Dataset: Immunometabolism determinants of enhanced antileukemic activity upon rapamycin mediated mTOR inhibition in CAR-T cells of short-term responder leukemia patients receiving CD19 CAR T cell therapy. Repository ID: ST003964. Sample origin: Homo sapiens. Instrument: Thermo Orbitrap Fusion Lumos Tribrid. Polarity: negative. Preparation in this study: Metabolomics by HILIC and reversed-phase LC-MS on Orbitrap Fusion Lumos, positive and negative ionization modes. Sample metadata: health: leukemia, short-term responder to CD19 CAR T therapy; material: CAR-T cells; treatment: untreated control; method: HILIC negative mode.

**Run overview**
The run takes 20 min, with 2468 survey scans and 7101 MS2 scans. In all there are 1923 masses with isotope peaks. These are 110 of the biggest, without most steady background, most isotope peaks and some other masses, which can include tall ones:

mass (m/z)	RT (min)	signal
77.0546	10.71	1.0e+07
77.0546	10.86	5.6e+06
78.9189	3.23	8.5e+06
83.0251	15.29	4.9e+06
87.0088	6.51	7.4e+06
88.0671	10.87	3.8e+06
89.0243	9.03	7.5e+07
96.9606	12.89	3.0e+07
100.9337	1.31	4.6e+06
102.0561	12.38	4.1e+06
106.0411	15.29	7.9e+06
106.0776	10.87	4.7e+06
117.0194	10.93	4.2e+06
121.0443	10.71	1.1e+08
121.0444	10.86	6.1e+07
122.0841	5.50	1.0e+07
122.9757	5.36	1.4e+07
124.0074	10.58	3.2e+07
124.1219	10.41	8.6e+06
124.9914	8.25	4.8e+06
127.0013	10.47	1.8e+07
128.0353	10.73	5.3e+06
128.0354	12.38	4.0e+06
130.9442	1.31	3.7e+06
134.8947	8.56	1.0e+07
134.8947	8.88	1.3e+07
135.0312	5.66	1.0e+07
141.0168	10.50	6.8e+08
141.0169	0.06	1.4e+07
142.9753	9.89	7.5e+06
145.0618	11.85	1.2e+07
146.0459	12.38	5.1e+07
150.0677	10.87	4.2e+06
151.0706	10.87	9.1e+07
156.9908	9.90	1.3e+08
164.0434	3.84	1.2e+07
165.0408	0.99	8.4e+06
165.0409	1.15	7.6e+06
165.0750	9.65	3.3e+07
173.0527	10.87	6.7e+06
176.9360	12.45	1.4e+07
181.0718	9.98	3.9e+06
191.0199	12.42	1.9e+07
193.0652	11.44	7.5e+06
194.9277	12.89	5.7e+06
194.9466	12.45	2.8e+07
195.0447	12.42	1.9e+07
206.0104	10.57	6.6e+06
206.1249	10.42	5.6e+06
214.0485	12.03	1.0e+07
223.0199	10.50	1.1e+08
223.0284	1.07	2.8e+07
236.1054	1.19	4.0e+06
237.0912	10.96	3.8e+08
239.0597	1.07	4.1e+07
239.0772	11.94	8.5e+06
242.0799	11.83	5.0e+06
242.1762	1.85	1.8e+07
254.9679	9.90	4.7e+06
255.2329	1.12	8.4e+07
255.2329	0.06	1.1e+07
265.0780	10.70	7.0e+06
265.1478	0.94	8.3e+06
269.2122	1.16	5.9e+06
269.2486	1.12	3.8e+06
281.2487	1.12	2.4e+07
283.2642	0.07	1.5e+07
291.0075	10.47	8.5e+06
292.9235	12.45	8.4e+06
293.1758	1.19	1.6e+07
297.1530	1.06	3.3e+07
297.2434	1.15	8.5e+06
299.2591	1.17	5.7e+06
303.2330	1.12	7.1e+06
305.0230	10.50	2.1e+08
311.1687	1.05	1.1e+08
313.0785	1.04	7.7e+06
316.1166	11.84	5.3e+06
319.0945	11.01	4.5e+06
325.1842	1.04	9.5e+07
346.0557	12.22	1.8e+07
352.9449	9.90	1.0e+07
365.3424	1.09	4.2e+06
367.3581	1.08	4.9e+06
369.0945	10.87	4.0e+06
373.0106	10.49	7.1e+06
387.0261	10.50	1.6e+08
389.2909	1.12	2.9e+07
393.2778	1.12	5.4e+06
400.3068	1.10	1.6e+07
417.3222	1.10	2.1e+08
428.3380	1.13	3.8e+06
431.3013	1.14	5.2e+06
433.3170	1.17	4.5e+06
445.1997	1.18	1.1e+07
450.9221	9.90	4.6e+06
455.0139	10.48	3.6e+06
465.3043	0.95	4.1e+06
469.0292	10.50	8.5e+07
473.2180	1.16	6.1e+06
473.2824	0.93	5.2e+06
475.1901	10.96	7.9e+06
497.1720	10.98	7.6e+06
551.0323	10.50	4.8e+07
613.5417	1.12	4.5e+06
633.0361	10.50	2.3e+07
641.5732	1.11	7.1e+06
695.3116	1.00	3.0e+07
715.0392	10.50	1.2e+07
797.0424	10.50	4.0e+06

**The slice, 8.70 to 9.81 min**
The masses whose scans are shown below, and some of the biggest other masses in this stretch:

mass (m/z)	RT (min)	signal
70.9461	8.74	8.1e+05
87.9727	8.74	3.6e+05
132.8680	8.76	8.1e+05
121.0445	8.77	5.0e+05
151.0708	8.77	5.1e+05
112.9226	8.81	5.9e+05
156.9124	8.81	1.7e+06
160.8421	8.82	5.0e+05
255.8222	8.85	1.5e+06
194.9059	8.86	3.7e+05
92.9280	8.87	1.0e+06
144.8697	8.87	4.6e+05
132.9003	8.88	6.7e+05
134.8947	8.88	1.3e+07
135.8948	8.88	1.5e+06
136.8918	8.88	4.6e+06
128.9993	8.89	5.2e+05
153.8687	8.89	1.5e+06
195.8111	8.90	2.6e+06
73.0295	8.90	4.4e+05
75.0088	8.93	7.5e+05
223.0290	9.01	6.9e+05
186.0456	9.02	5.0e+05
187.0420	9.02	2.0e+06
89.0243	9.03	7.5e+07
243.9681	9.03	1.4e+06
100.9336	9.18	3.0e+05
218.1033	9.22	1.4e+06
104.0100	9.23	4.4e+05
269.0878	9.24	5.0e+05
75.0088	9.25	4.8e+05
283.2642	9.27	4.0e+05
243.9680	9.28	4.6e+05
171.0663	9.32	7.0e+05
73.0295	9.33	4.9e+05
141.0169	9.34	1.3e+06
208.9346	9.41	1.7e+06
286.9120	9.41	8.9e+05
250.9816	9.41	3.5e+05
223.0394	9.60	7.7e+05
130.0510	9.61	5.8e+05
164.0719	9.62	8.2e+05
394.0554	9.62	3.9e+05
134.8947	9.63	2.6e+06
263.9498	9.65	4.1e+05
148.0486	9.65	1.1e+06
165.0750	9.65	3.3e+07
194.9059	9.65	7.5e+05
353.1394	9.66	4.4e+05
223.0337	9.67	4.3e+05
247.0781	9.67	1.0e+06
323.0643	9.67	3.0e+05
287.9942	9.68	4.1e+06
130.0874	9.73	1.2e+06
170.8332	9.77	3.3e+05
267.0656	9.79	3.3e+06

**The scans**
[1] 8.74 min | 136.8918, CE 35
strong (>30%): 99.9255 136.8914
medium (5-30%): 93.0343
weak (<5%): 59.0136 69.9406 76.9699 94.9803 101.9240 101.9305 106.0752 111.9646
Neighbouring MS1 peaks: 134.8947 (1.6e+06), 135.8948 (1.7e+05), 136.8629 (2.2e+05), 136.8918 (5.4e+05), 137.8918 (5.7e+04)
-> Reads as inorganic or metal-containing ion. A better scan would help confirm this. (p = 0.78)

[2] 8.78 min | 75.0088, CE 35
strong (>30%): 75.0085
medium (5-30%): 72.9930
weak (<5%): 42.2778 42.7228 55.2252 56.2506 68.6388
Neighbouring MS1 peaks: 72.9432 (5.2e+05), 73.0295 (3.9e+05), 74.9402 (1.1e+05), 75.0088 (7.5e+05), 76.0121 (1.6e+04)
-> Composition C2H3O3-; not identified further. A better scan would help confirm this.

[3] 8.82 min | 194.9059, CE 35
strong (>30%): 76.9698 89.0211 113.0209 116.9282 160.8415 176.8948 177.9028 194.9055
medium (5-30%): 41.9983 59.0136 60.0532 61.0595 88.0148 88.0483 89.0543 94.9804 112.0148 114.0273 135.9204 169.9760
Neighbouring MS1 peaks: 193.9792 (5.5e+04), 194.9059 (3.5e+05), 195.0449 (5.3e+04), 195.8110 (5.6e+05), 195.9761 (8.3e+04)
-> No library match. No confident formula. Neutral losses: H2O to 176.8948.

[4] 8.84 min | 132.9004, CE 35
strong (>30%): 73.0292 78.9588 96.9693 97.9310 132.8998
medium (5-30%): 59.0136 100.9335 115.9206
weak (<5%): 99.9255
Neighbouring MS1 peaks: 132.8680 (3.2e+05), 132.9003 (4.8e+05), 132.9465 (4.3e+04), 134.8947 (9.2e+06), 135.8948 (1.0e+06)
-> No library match. No confident formula.

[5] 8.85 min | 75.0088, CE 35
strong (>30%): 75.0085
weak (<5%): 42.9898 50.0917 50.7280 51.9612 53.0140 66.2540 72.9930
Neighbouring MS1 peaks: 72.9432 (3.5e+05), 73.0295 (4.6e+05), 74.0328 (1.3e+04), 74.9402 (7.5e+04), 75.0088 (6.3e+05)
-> Ion C2H3O3-, likely [M-H]- of C2H4O3; structure open.

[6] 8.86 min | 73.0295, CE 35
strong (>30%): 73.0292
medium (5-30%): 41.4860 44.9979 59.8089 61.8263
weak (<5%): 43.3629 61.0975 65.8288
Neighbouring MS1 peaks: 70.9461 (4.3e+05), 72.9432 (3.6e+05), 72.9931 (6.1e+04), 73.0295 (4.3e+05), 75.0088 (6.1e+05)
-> Composition C3H5O2-; not identified further. A better scan would help confirm this.

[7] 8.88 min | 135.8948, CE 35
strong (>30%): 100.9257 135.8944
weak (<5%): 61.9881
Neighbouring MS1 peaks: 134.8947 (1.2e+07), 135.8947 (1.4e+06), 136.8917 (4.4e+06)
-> Reads as inorganic or metal-containing ion. (p = 0.80)

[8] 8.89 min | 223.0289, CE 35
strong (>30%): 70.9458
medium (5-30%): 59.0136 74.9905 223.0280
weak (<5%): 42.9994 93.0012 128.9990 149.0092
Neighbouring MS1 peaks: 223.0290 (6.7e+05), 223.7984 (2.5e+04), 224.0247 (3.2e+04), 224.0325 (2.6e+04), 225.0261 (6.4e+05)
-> Reads as inorganic or metal-containing ion. A better scan would help confirm this. (p = 0.78)

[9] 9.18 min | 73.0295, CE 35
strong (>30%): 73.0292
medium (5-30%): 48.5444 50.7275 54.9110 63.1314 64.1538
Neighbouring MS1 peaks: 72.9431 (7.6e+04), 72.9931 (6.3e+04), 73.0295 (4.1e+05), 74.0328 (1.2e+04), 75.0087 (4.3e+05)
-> Ion formula probably C3H5O2-. A better scan would help confirm this.

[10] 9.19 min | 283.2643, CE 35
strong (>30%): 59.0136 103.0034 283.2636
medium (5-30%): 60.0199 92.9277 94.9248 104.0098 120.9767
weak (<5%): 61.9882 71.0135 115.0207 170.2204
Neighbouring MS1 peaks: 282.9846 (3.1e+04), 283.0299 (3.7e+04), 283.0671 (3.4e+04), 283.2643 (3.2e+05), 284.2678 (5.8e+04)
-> Ion C18H35O2-, likely [M-H]- of C18H36O2; structure open. Much of the strong signal is not assigned to this ion.

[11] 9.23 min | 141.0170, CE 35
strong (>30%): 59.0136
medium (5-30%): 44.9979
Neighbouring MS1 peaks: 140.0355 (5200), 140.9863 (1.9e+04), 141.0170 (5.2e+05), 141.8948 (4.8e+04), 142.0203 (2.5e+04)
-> Likely salt cluster ion: C4H6O4Na-. (p = 0.97)

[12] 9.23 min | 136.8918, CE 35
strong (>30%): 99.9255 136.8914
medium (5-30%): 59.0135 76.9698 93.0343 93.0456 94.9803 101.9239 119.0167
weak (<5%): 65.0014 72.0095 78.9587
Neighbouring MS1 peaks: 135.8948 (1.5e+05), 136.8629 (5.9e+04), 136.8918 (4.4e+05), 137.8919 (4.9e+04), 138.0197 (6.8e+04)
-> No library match. No confident formula.

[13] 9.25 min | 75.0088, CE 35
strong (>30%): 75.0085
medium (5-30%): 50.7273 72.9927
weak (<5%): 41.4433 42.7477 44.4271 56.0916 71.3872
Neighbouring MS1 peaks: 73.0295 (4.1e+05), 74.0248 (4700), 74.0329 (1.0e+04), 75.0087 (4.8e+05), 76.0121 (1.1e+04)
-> Composition C2H3O3-; not identified further. A better scan would help confirm this.

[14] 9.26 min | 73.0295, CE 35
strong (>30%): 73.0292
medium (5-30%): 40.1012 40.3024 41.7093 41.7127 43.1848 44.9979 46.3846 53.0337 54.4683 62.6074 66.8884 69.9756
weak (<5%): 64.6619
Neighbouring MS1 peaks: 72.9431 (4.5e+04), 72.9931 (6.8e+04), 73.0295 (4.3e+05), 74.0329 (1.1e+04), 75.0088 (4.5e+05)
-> Composition C3H5O2-; not identified further.

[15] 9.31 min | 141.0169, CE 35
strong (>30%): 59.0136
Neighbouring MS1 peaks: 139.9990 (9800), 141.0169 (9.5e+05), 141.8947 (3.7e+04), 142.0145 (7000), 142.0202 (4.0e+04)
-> Composition C4H6NaO4-; not identified further. This ion alone may not settle the call. (p = 0.97).
Peak assignments: 59.0136 C2H3O2- (loss of C2H3NaO2)

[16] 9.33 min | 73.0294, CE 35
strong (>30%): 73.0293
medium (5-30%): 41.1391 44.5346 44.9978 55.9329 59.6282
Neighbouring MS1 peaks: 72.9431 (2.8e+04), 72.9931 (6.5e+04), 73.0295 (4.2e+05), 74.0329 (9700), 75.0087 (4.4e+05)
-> Composition C3H5O2-; not identified further.

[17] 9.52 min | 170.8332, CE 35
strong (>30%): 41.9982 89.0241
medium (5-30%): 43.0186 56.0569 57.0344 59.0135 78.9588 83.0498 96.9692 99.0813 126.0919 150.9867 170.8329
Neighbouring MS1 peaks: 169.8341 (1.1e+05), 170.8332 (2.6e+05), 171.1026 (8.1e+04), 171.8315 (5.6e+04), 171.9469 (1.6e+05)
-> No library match. No confident formula.

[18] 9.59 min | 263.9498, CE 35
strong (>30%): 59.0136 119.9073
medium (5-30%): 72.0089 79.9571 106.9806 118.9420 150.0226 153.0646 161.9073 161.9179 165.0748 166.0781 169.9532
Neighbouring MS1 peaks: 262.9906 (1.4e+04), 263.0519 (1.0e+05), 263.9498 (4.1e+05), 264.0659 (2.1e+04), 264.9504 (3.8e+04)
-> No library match. No confident formula. Fragments with one fitting formula: 59.0136 C2H3O2-.

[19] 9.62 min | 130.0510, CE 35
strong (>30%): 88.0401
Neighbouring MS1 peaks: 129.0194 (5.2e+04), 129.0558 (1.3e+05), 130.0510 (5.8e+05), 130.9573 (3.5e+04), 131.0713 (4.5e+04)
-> Likely N-acetylalanine, CC(=O)NC(C)C(=O)O (C5H9NO3, [M-H]-). (p = 0.80). Class: Carboxylic acids and derivatives.
Peak assignments: 88.0401 C3H6NO2- (loss of C2H2O)
Chance of each structure for C5H9NO3 [M-H]-: N-acetylalanine, CC(=O)NC(C)C(=O)O, p=0.80; other, p=0.20

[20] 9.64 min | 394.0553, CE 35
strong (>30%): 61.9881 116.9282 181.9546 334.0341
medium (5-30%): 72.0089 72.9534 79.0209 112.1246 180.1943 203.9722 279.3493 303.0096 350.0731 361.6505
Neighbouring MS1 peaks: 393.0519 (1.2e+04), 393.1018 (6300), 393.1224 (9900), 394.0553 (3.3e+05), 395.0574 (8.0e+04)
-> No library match. No confident formula. Neutral losses: C2H4O2 to 334.0341. Fragments with one fitting formula: 72.0089 C2H2NO2-.

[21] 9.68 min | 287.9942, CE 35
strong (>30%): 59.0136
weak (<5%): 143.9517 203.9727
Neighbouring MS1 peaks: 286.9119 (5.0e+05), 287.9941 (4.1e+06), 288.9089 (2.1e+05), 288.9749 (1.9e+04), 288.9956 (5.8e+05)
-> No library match. Ranked ion formulas (unconfirmed): C8H8N3O5P2- 0.15. Fragments with one fitting formula: 59.0136 C2H3O2-.

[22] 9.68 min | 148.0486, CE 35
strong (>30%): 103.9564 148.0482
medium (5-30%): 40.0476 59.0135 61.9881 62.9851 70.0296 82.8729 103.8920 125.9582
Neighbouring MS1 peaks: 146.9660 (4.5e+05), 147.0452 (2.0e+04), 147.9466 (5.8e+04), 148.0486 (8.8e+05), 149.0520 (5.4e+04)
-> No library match. No confident formula. Fragments with one fitting formula: 70.0296 C3H4NO-.

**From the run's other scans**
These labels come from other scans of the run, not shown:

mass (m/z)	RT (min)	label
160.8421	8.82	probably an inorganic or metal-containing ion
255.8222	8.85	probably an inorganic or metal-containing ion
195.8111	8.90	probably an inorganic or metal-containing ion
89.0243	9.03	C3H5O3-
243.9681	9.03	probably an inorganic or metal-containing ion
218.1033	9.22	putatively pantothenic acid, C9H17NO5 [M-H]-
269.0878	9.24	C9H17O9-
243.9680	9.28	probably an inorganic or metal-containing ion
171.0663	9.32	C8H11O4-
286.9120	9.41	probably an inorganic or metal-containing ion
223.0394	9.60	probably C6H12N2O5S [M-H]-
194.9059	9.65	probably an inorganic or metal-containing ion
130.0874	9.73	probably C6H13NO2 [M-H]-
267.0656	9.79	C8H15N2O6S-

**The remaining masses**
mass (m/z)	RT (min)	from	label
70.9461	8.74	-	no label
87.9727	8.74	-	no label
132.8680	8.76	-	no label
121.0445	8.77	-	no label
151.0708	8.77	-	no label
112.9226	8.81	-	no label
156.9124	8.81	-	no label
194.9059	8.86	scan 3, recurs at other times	no label (perhaps background, or a peak's tail)
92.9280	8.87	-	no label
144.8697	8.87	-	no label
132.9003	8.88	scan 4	no label
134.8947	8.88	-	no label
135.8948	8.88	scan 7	probably an inorganic or metal-containing ion
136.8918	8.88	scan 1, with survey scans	probably an isotope peak of 134.8947
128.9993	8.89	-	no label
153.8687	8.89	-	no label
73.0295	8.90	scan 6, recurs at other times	probably C3H5O2- (perhaps background, or a peak's tail)
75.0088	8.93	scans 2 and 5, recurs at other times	probably C2H4O3 [M-H]- (perhaps background, or a peak's tail)
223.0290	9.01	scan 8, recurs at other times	probably an inorganic or metal-containing ion (perhaps background, or a peak's tail)
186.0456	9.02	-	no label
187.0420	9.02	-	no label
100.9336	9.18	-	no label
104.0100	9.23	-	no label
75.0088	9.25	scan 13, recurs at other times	probably C2H3O3- (perhaps background, or a peak's tail)
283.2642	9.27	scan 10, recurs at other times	probably C18H36O2 [M-H]- (the spectrum may be mixed) (perhaps background, or a peak's tail)
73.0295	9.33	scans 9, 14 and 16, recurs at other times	tentatively C3H5O2- (perhaps background, or a peak's tail)
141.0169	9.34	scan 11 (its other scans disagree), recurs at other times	probably a salt cluster ion (perhaps background, or a peak's tail)
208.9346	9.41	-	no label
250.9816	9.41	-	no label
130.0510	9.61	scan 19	likely N-acetylalanine, C5H9NO3 [M-H]-
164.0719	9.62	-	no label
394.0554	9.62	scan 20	no label
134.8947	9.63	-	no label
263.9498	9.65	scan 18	no label
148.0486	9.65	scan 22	no label
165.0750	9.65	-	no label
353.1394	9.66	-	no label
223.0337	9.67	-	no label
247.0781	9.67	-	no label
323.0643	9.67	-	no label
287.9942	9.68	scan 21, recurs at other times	no label (perhaps background, or a peak's tail)
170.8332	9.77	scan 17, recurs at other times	no label (perhaps background, or a peak's tail)